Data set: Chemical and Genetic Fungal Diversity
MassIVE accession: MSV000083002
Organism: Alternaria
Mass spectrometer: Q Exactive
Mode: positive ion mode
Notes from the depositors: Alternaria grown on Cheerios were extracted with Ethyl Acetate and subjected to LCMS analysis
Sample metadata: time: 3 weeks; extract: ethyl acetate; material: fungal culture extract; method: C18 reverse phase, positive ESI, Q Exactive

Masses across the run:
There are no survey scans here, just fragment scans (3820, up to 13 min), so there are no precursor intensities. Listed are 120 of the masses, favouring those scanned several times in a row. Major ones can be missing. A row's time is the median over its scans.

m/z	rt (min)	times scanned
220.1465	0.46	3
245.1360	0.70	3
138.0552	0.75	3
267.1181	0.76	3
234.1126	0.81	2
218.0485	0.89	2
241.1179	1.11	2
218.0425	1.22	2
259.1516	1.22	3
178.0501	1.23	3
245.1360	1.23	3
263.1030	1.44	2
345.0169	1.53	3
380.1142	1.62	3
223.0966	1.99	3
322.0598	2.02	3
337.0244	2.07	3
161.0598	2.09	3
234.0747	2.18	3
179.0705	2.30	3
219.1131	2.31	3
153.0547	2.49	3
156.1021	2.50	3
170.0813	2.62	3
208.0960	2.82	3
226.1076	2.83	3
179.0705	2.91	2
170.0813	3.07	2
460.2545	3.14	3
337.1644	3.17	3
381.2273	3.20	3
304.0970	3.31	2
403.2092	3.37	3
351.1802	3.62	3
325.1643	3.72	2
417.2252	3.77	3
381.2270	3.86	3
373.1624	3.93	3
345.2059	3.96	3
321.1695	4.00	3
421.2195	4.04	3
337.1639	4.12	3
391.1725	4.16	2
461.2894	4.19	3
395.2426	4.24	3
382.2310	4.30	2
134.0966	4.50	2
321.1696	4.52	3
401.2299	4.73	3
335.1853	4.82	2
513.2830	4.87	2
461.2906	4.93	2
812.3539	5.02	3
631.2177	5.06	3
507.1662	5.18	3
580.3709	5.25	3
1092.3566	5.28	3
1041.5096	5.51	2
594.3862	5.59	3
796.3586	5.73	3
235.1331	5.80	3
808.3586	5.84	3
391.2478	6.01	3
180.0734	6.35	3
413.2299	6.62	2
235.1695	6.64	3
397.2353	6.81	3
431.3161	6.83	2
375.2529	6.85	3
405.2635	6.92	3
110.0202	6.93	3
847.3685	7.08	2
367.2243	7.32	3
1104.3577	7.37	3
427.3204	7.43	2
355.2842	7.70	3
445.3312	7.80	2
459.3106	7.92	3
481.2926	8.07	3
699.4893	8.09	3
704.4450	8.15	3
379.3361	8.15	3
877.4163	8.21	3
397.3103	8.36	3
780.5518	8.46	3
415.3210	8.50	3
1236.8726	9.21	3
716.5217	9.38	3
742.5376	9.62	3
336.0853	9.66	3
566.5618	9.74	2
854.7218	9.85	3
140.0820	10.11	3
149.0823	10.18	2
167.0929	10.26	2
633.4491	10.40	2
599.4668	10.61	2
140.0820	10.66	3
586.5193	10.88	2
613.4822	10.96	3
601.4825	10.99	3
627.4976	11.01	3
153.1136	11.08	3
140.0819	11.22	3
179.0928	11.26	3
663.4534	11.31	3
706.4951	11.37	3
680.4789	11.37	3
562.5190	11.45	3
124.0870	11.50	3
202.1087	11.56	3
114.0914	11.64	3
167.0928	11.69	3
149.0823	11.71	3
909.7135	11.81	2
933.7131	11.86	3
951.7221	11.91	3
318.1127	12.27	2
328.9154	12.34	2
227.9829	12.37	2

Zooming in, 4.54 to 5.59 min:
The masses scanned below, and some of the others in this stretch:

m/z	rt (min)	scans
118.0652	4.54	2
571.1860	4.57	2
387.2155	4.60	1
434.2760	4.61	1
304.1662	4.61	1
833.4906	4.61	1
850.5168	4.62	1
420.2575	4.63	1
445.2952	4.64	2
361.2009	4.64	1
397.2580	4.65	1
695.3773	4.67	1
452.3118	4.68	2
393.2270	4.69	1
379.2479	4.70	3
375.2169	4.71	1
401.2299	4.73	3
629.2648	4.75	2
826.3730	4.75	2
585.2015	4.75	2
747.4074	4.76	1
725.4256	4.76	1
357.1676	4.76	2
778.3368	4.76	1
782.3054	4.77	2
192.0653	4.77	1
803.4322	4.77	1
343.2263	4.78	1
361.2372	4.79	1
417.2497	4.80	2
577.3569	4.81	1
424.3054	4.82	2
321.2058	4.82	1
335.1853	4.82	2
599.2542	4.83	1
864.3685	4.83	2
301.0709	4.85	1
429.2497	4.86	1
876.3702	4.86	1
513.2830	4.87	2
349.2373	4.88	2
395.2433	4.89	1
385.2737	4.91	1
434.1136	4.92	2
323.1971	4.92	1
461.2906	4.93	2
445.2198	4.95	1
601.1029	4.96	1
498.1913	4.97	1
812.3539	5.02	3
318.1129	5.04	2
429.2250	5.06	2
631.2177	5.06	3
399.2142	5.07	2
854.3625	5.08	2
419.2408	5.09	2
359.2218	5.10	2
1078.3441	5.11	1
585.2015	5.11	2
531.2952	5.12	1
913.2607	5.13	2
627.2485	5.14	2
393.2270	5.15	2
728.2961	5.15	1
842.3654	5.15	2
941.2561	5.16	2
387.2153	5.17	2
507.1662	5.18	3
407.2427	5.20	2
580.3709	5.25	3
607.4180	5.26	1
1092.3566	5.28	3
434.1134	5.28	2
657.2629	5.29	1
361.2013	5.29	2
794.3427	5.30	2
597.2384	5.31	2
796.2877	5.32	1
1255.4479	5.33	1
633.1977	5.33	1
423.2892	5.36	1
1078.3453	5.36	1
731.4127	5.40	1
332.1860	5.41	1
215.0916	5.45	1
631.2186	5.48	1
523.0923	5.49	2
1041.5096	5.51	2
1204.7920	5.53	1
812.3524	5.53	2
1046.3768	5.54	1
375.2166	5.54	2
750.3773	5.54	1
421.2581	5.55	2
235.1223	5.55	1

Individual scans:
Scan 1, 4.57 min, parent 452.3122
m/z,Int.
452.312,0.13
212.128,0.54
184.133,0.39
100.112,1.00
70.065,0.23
Ion C24H42N3O5+, likely [M+H]+ of C24H41N3O5; structure open. Estimated probability 0.81. Class: Peptidomimetics.
Peak formulas, by exact mass:
- 70.065 = C4H8N+
- 100.112 = C6H14N+
- 184.133 = C10H18NO2+
- 212.128 = C11H18NO3+
- 452.312 = C24H42N3O5+ precursor

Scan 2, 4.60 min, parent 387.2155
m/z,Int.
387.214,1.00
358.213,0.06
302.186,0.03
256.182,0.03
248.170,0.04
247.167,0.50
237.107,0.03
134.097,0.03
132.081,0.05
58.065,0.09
Ion C21H32NaO5+, likely [M+Na]+ of C21H32O5; structure open. Estimated probability 0.73.
Candidates for C21H32O5 [M+Na]+, with the chance of each:
- 0.14 Talarolutin B, CC1CC(=O)C2=C(O1)OC1(C)CCC3C(C)(C)C(O)CC(O)C3(C)C1C2
- 0.03 Tricycloalternarene 6a, CC(CCC(O)C(C)(C)O)C1=CCC2(C)OC3=C(CC12)C(=O)CCC3O
- 0.03 Tricycloalternarene 6b, CC(CCC(O)C(C)(C)O)C1=CCC2(C)OC3=C(CC12)C(=O)C(O)CC3
- 0.80 something else
Peak formulas, by exact mass:
- 247.167 = C14H24NaO2+ loss of C7H8O3
- 358.213 = C20H31NaO4+•
- 387.214 = C21H32NaO5+ precursor

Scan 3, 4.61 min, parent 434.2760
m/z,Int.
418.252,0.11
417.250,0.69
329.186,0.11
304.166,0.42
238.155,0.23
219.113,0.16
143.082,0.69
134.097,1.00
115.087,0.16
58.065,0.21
Ion C22H36N5O4+, likely [M+NH4]+ of C22H32N4O4; structure open. Estimated probability 0.99. Class: Carboxylic acids and derivatives.
Peak formulas, by exact mass:
- 58.065 = C3H8N+
- 115.087 = C5H11N2O+
- 134.097 = C9H12N+
- 143.082 = C6H11N2O2+
- 219.113 = C12H15N2O2+
- 238.155 = C12H20N3O2+ loss of C10H16N2O2
- 304.166 = C16H22N3O3+ loss of C6H14N2O
- 329.186 = C19H25N2O3+ loss of C3H11N3O
- 417.250 = C22H33N4O4+ loss of NH3

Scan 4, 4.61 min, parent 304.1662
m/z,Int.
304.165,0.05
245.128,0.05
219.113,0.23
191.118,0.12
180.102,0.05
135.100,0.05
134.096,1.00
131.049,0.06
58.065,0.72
Ion C16H22N3O3+, likely [M+H]+ of C16H21N3O3; structure open. Estimated probability 0.91. Class: Carboxylic acids and derivatives.
Candidates for C16H21N3O3 [M+H]+, with the chance of each:
- 0.11 CC1C(=O)N(C)C(Cc2ccccc2)C(=O)NCC(=O)N1C (in silico)
- 0.03 CC1C(=O)NCC(=O)N(C)C(Cc2ccccc2)C(=O)N1C (in silico)
- 0.86 something else
Peak formulas, by exact mass:
- 58.065 = C3H8N+
- 131.049 = C9H7O+ loss of C7H15N3O2
- 134.096 = C9H12N+ loss of C7H10N2O3
- 180.102 = C10H14NO2+ loss of C6H8N2O
- 191.118 = C11H15N2O+ loss of C5H7NO2
- 219.113 = C12H15N2O2+ loss of C4H7NO
- 245.128 = C14H17N2O2+ loss of C2H5NO
- 304.165 = C16H22N3O3+ precursor

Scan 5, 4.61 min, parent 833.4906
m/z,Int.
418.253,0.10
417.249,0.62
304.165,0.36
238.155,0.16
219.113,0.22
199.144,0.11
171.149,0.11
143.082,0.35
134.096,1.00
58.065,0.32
Appears at about the same time as scan 3, and the two masses fit one molecule, C22H32N4O4, as [M+NH4]+ there and [2M+H]+ here. That would make the ion C44H65N8O8+.
Peak formulas, by exact mass:
- 58.065 = C3H8N+
- 134.096 = C9H12N+
- 143.082 = C6H11N2O2+
- 171.149 = C9H19N2O+
- 199.144 = C10H19N2O2+
- 219.113 = C12H15N2O2+
- 238.155 = C12H20N3O2+
- 304.165 = C16H22N3O3+

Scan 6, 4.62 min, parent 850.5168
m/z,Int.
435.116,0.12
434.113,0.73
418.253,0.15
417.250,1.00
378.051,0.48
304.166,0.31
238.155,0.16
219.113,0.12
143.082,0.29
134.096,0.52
Elutes with scan 3, and together they fit one molecule, C22H32N4O4, as [M+NH4]+ there and [2M+NH4]+ here. That would make the ion C44H68N9O8+.
Peak formulas, by exact mass:
- 134.096 = C9H12N+
- 143.082 = C6H11N2O2+
- 219.113 = C12H15N2O2+
- 238.155 = C12H20N3O2+
- 304.166 = C16H22N3O3+
- 434.113 = C26H16N3O4+

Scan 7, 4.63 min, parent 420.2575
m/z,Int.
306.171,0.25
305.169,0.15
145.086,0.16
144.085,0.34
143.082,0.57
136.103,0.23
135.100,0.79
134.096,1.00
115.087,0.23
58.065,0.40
Low-mass fragments fit 143.082 C6H11N2O2+, 134.096 C9H12N+, 115.087 C5H11N2O+, 58.065 C3H8N+. Formula: undetermined. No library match.

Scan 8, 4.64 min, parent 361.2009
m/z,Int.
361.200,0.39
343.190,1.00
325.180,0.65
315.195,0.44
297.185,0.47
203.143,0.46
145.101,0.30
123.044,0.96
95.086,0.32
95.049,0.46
The ion is C21H29O5+. Estimated probability 1.00. Class: Prenol lipids.
Peak formulas, by exact mass:
- 95.049 = C6H7O+
- 95.086 = C7H11+
- 123.044 = C7H7O2+
- 145.101 = C11H13+
- 203.143 = C14H19O+ loss of C7H10O4
- 297.185 = C20H25O2+ loss of CH2O2 + H2O
- 315.195 = C20H27O3+ loss of CH2O2
- 325.180 = C21H25O3+ loss of 2 H2O
- 343.190 = C21H27O4+ loss of H2O
- 361.200 = C21H29O5+ precursor

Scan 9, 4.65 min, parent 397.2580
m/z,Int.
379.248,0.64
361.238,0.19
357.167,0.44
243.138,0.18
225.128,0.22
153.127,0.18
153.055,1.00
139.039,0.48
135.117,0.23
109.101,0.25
The ion is C22H37O6+. Estimated probability 0.97.
Peak formulas, by exact mass:
- 109.101 = C8H13+
- 135.117 = C10H15+
- 139.039 = C7H7O3+
- 153.055 = C8H9O3+
- 153.127 = C10H17O+
- 361.238 = C22H33O4+ loss of 2 H2O
- 379.248 = C22H35O5+ loss of H2O

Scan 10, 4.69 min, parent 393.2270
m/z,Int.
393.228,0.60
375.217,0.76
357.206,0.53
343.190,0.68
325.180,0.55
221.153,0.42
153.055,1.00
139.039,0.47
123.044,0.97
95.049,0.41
The ion is C22H33O6+. Estimated probability 1.00.
Peak formulas, by exact mass:
- 95.049 = C6H7O+
- 123.044 = C7H7O2+
- 139.039 = C7H7O3+
- 153.055 = C8H9O3+
- 221.153 = C14H21O2+ loss of C8H12O4
- 325.180 = C21H25O3+
- 343.190 = C21H27O4+
- 357.206 = C22H29O4+ loss of 2 H2O
- 375.217 = C22H31O5+ loss of H2O
- 393.228 = C22H33O6+ precursor

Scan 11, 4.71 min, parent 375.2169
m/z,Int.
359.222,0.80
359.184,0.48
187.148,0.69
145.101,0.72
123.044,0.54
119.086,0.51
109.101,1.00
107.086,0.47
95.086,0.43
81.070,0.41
The ion is C22H31O5+. Estimated probability 0.98.
Peak formulas, by exact mass:
- 81.070 = C6H9+
- 95.086 = C7H11+
- 107.086 = C8H11+
- 109.101 = C8H13+
- 119.086 = C9H11+
- 123.044 = C7H7O2+
- 145.101 = C11H13+
- 187.148 = C14H19+ loss of C8H12O5
- 359.184 = C21H27O5+ loss of CH4

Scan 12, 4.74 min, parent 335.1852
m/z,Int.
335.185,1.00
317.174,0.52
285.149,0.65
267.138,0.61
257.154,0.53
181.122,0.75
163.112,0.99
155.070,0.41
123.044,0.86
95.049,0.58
The ion is C19H27O5+. Estimated probability 1.00.
Peak formulas, by exact mass:
- 95.049 = C6H7O+
- 123.044 = C7H7O2+
- 155.070 = C8H11O3+ loss of C11H16O2
- 163.112 = C11H15O+ loss of C8H12O4
- 181.122 = C11H17O2+ loss of C8H10O3
- 257.154 = C17H21O2+ loss of C2H6O3
- 267.138 = C18H19O2+
- 285.149 = C18H21O3+
- 317.174 = C19H25O4+ loss of H2O
- 335.185 = C19H27O5+ precursor

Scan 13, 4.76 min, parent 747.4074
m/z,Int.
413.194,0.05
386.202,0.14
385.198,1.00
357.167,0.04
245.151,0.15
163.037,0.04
The ion is C42H60NaO10+. Estimated probability 0.97. Class: Naphthopyrans.
Peak formulas, by exact mass:
- 163.037 = C7H8NaO3+
- 245.151 = C14H22NaO2+
- 357.167 = C19H26NaO5+
- 385.198 = C21H30NaO5+
- 413.194 = C22H30NaO6+

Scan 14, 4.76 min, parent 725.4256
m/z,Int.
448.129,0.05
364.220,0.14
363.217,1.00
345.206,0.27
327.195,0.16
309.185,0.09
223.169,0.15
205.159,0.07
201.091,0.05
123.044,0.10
The ion is C42H61O10+. Estimated probability 0.92.
Peak formulas, by exact mass:
- 123.044 = C7H7O2+
- 201.091 = C13H13O2+
- 205.159 = C14H21O+
- 223.169 = C14H23O2+
- 309.185 = C21H25O2+
- 327.195 = C21H27O3+
- 345.206 = C21H29O4+
- 363.217 = C21H31O5+

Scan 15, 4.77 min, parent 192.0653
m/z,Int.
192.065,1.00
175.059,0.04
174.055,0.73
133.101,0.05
The ion is C10H10NO3+. Estimated probability 1.00.
Peak formulas, by exact mass:
- 174.055 = C10H8NO2+ loss of H2O
- 192.065 = C10H10NO3+ precursor

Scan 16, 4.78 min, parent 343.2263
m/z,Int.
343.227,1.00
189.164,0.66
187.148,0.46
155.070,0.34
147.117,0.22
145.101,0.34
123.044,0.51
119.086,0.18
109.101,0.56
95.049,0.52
The ion is C22H31O3+. Estimated probability 1.00.
Peak formulas, by exact mass:
- 95.049 = C6H7O+
- 109.101 = C8H13+
- 119.086 = C9H11+
- 123.044 = C7H7O2+
- 145.101 = C11H13+ loss of C11H18O3
- 147.117 = C11H15+ loss of C11H16O3
- 155.070 = C8H11O3+ loss of C14H20
- 187.148 = C14H19+ loss of C8H12O3
- 189.164 = C14H21+ loss of C8H10O3
- 343.227 = C22H31O3+ precursor

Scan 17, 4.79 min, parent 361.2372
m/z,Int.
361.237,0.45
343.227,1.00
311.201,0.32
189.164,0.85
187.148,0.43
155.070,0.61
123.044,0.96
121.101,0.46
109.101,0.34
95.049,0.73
The ion is C22H33O4+. Estimated probability 1.00. Class: Prenol lipids.
Peak formulas, by exact mass:
- 95.049 = C6H7O+
- 109.101 = C8H13+
- 121.101 = C9H13+
- 123.044 = C7H7O2+
- 155.070 = C8H11O3+
- 187.148 = C14H19+ loss of C8H14O4
- 189.164 = C14H21+ loss of C8H12O4
- 311.201 = C21H27O2+
- 343.227 = C22H31O3+ loss of H2O
- 361.237 = C22H33O4+ precursor

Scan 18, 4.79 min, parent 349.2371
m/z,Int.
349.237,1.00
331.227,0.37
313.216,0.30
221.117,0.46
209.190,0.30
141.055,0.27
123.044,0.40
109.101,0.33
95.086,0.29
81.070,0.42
The ion is C21H33O4+. Estimated probability 1.00. Class: Prenol lipids.
Peak formulas, by exact mass:
- 81.070 = C6H9+
- 95.086 = C7H11+
- 109.101 = C8H13+
- 123.044 = C7H7O2+
- 141.055 = C7H9O3+
- 209.190 = C14H25O+ loss of C7H8O3
- 221.117 = C13H17O3+ loss of C8H16O
- 313.216 = C21H29O2+ loss of 2 H2O
- 331.227 = C21H31O3+ loss of H2O
- 349.237 = C21H33O4+ precursor

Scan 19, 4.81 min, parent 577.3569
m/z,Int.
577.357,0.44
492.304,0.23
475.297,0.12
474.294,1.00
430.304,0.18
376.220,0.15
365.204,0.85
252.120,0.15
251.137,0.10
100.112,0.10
Ion C28H50N4NaO7+, likely [M+Na]+ of C28H50N4O7; structure open. Estimated probability 0.94.
Peak formulas, by exact mass:
- 100.112 = C6H14N+
- 251.137 = C11H20N2NaO3+
- 252.120 = C11H19NNaO4+
- 376.220 = C18H31N3NaO4+
- 430.304 = C23H41N3NaO3+ loss of C5H9NO4
- 474.294 = C24H41N3NaO5+ loss of C4H9NO2
- 492.304 = C24H43N3NaO6+ loss of C4H7NO
- 577.357 = C28H50N4NaO7+ precursor

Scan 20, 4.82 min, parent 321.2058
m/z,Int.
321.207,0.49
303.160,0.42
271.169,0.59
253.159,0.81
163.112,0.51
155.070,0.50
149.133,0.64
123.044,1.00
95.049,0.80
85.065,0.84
The ion is C19H29O4+. Estimated probability 1.00.
Peak formulas, by exact mass:
- 85.065 = C5H9O+
- 95.049 = C6H7O+
- 123.044 = C7H7O2+ loss of C12H22O2
- 149.133 = C11H17+ loss of C8H12O4
- 155.070 = C8H11O3+ loss of C11H18O
- 163.112 = C11H15O+ loss of C8H14O3
- 253.159 = C18H21O+
- 271.169 = C18H23O2+
- 321.207 = C19H29O4+ precursor

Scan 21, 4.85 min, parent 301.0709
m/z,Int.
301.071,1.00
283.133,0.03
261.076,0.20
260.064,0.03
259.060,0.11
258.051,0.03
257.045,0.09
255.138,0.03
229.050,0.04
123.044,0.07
The ion is C16H13O6+. Estimated probability 1.00.
Peak formulas, by exact mass:
- 123.044 = C7H7O2+ loss of C9H6O4
- 229.050 = C13H9O4+ loss of C3H4O2
- 257.045 = C14H9O5+ loss of C2H4O
- 258.051 = C14H10O5+•
- 259.060 = C14H11O5+ loss of C2H2O
- 301.071 = C16H13O6+ precursor

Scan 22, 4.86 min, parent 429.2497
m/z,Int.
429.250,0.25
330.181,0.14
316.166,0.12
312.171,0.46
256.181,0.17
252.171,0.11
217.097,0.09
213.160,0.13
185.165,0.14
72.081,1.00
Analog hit: Tentoxin | CC(C)CC1NC(=O)C(C)N(C)C(=O)CNC(=O)C(=Cc2ccccc2)N(C)C1=O | [M+H]+ | delta +14.0157 | +CH2. Ion C23H33N4O4+, neutral C23H32N4O4. The scaffold is a hypothesis.
Peak formulas, by exact mass:
- 72.081 = C4H10N+
- 185.165 = C10H21N2O+
- 213.160 = C11H21N2O2+
- 217.097 = C12H13N2O2+
- 252.171 = C13H22N3O2+ loss of C10H11NO2
- 256.181 = C16H22N3+ loss of C7H11NO4
- 312.171 = C18H22N3O2+ loss of C5H11NO2
- 316.166 = C17H22N3O3+ loss of C6H11NO
- 330.181 = C18H24N3O3+ loss of C5H9NO
- 429.250 = C23H33N4O4+ precursor

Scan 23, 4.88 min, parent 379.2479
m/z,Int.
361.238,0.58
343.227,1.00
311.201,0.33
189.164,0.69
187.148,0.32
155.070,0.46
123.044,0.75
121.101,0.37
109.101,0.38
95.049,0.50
The ion is C22H35O5+. Estimated probability 1.00. Class: Prenol lipids.
Peak formulas, by exact mass:
- 95.049 = C6H7O+
- 109.101 = C8H13+
- 121.101 = C9H13+
- 123.044 = C7H7O2+
- 155.070 = C8H11O3+
- 187.148 = C14H19+ loss of C8H16O5
- 189.164 = C14H21+ loss of C8H14O5
- 311.201 = C21H27O2+
- 343.227 = C22H31O3+ loss of 2 H2O
- 361.238 = C22H33O4+ loss of H2O

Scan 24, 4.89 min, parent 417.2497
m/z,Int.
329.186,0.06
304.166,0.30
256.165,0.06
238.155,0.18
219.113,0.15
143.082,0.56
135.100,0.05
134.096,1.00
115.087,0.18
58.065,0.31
Ion C22H33N4O4+, likely [M+H]+ of C22H32N4O4; structure open. Estimated probability 1.00.
Candidates for C22H32N4O4 [M+H]+, with the chance of each:
- 0.14 CC(C)CC1N=C(O)C(C)N(C)C(=O)CN=C(O)C(Cc2ccccc2)N(C)C1=O
- 0.03 CC(C)CC1NC(=O)C(Cc2ccccc2)N(C)C(=O)CNC(=O)C(C)N(C)C1=O (in silico)
- 0.83 something else
Peak formulas, by exact mass:
- 58.065 = C3H8N+
- 115.087 = C5H11N2O+
- 134.096 = C9H12N+
- 143.082 = C6H11N2O2+
- 219.113 = C12H15N2O2+ loss of C10H18N2O2
- 238.155 = C12H20N3O2+ loss of C10H13NO2
- 256.165 = C12H22N3O3+ loss of C10H11NO
- 304.166 = C16H22N3O3+ loss of C6H11NO
- 329.186 = C19H25N2O3+ loss of C3H8N2O

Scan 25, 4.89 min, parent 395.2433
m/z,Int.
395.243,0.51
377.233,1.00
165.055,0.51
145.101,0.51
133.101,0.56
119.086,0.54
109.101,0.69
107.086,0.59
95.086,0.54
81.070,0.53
Ion formula probably C22H35O6+. Estimated probability 0.82.
Peak formulas, by exact mass:
- 81.070 = C6H9+
- 95.086 = C7H11+
- 107.086 = C8H11+
- 109.101 = C8H13+
- 119.086 = C9H11+
- 133.101 = C10H13+
- 145.101 = C11H13+
- 165.055 = C9H9O3+
- 377.233 = C22H33O5+ loss of H2O
- 395.243 = C22H35O6+ precursor

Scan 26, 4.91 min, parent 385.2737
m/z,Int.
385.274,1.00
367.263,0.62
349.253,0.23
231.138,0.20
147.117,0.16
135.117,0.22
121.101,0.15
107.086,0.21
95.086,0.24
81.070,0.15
The ion is C25H37O3+. Estimated probability 1.00.
Peak formulas, by exact mass:
- 81.070 = C6H9+
- 95.086 = C7H11+
- 107.086 = C8H11+
- 121.101 = C9H13+
- 135.117 = C10H15+
- 147.117 = C11H15+
- 231.138 = C15H19O2+ loss of C10H18O
- 349.253 = C25H33O+ loss of 2 H2O
- 367.263 = C25H35O2+ loss of H2O
- 385.274 = C25H37O3+ precursor

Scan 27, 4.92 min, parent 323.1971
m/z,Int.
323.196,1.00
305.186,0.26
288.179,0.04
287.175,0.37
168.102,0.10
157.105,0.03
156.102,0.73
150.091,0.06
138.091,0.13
Ion formula probably C17H27N2O4+. Estimated probability 0.82.
Peak formulas, by exact mass:
- 138.091 = C8H12NO+ loss of C9H15NO3
- 150.091 = C9H12NO+ loss of C8H15NO3
- 156.102 = C8H14NO2+ loss of C9H13NO2
- 168.102 = C9H14NO2+ loss of C8H13NO2
- 287.175 = C17H23N2O2+ loss of 2 H2O
- 305.186 = C17H25N2O3+ loss of H2O
- 323.196 = C17H27N2O4+ precursor

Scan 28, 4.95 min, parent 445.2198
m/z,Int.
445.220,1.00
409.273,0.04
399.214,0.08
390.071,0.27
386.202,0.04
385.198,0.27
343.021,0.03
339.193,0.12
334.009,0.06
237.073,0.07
Ion C23H34NaO7+, likely [M+Na]+ of C23H34O7; structure open. Estimated probability 0.99.
Peak formulas, by exact mass:
- 237.073 = C10H14NaO5+
- 339.193 = C20H28NaO3+ loss of C3H6O4
- 385.198 = C21H30NaO5+ loss of C2H4O2
- 399.214 = C22H32NaO5+ loss of CH2O2
- 445.220 = C23H34NaO7+ precursor

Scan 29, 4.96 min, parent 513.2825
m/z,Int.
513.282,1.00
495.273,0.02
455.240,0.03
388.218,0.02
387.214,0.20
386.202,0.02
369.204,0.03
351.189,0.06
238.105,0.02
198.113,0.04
Ion C28H42NaO7+, likely [M+Na]+ of C28H42O7; structure open. Estimated probability 0.94. Class: Steroids and steroid derivatives.
Peak formulas, by exact mass:
- 369.204 = C21H30NaO4+ loss of C7H12O3
- 387.214 = C21H32NaO5+ loss of C7H10O2
- 455.240 = C25H36NaO6+ loss of C3H6O
- 495.273 = C28H40NaO6+ loss of H2O
- 513.282 = C28H42NaO7+ precursor

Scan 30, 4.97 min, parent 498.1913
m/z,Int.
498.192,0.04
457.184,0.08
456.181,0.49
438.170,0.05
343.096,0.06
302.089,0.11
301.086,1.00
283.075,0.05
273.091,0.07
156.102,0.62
Neutral losses: C2H2O to 456.181. Low-mass fragments fit 156.102 C8H14NO2+. Formula: undetermined. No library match.

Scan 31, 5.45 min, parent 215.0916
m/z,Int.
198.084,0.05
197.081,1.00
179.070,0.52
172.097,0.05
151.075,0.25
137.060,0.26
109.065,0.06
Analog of Divaric acid (CCCc1cc(O)cc(O)c1C(=O)O); mass difference +18.0106, +H2O. That gives C10H15O5+. Reads as water added: a hydrated form, or a less dehydrated ion of the same compound. The formula is firmer than the structure.
Peak formulas, by exact mass:
- 109.065 = C7H9O+ loss of C3H6O4
- 151.075 = C9H11O2+ loss of CH2O2 + H2O
- 179.070 = C10H11O3+ loss of 2 H2O
- 197.081 = C10H13O4+ loss of H2O

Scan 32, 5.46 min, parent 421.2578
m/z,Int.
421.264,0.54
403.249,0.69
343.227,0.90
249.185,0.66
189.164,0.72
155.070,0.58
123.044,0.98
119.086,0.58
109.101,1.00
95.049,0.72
Ion formula probably C24H37O6+. Estimated probability 0.77.
Peak formulas, by exact mass:
- 95.049 = C6H7O+
- 109.101 = C8H13+
- 119.086 = C9H11+
- 123.044 = C7H7O2+
- 155.070 = C8H11O3+
- 189.164 = C14H21+
- 249.185 = C16H25O2+ loss of C8H12O4
- 343.227 = C22H31O3+ loss of C2H6O3
- 403.249 = C24H35O5+ loss of H2O

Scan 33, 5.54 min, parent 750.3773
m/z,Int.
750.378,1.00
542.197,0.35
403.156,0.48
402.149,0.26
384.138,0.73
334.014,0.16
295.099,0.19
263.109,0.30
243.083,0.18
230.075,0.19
Formula only (level 4): C42H48FN7O5, [M+H]+.
Peak formulas, by exact mass:
- 230.075 = C6H10N6O4+•
- 243.083 = C7H11N6O4+
- 263.109 = C7H15N6O5+
- 295.099 = C16H12FN4O+
- 750.378 = C42H49FN7O5+ precursor

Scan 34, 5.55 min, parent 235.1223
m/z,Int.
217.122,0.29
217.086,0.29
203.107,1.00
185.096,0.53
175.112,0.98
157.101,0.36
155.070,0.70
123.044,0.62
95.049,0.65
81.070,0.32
Low-mass fragments fit 157.101 C12H13+, 81.070 C6H9+. Formula: undetermined. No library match.

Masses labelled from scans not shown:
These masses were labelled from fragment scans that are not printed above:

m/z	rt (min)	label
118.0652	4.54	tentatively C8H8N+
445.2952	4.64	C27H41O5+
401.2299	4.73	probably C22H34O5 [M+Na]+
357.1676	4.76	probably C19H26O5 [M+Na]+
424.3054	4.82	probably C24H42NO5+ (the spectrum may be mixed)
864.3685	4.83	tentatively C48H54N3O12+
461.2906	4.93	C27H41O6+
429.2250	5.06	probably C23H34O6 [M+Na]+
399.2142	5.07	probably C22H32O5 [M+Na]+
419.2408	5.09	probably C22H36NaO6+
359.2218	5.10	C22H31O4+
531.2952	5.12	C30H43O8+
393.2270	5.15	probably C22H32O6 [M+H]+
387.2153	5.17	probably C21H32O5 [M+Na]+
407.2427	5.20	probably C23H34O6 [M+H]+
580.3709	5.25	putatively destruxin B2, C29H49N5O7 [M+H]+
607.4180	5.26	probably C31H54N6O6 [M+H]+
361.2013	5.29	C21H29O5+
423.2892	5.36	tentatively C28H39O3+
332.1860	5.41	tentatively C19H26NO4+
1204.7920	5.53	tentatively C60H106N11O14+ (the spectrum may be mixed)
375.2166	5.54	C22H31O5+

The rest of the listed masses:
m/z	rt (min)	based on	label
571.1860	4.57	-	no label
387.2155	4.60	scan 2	probably C21H32O5 [M+Na]+
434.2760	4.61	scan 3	probably C22H32N4O4 [M+NH4]+
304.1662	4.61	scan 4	probably C16H21N3O3 [M+H]+
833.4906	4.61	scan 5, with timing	probably [2M+H]+ of the molecule that gives 434.2760 (C22H32N4O4)
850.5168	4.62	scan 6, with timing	probably [2M+NH4]+ of the molecule that gives 434.2760 (C22H32N4O4)
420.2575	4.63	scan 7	no label
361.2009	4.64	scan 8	C21H29O5+
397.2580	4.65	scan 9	C22H37O6+
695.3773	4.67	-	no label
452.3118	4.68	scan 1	probably C24H41N3O5 [M+H]+
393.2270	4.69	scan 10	C22H33O6+
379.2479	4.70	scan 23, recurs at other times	C22H35O5+ (perhaps background, or a peak's tail)
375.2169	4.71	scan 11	C22H31O5+
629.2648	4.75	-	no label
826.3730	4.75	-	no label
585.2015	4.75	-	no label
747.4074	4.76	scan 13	C42H60NaO10+
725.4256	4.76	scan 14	C42H61O10+
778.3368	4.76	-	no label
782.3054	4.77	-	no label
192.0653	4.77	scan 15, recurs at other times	C10H10NO3+ (perhaps background, or a peak's tail)
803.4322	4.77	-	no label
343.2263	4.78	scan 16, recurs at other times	C22H31O3+ (perhaps background, or a peak's tail)
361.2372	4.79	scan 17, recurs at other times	C22H33O4+ (perhaps background, or a peak's tail)
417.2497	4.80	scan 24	probably C22H32N4O4 [M+H]+
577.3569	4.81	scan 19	probably C28H50N4O7 [M+Na]+
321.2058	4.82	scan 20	C19H29O4+
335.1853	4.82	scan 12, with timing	probably [M+H]+ of the molecule that gives 357.1676 (C19H26O5)
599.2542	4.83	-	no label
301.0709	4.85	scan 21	C16H13O6+
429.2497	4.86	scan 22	probably C23H32N4O4 [M+H]+
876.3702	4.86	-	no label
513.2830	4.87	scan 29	probably C28H42O7 [M+Na]+
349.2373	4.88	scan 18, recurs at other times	C21H33O4+ (perhaps background, or a peak's tail)
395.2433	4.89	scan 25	tentatively C22H35O6+
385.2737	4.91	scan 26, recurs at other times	C25H37O3+ (perhaps background, or a peak's tail)
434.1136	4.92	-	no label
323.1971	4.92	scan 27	tentatively C17H27N2O4+
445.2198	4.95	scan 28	probably C23H34O7 [M+Na]+
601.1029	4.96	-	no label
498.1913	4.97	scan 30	no label
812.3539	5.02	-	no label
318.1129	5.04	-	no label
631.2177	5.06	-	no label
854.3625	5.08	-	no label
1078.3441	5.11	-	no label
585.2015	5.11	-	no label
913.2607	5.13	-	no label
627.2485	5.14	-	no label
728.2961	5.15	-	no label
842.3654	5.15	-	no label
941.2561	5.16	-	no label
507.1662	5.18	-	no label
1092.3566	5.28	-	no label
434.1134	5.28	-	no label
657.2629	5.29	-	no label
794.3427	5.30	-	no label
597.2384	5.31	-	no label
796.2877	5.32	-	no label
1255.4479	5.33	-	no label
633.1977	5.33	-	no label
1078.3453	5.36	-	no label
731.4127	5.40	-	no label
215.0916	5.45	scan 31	C10H15O5+
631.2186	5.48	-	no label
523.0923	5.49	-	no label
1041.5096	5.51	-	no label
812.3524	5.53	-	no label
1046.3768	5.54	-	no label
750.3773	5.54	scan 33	probably C42H48FN7O5 [M+H]+
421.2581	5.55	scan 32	tentatively C24H37O6+
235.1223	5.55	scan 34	no label

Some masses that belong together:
- At 4.61 min, 3 masses probably come from one molecule, C22H32N4O4: 434.2760 [M+NH4]+, 833.4906 [2M+H]+ and 850.5168 [2M+NH4]+.
- At 4.76 min, 2 masses probably come from one molecule, C19H26O5: 357.1676 [M+Na]+ and 335.1853 [M+H]+.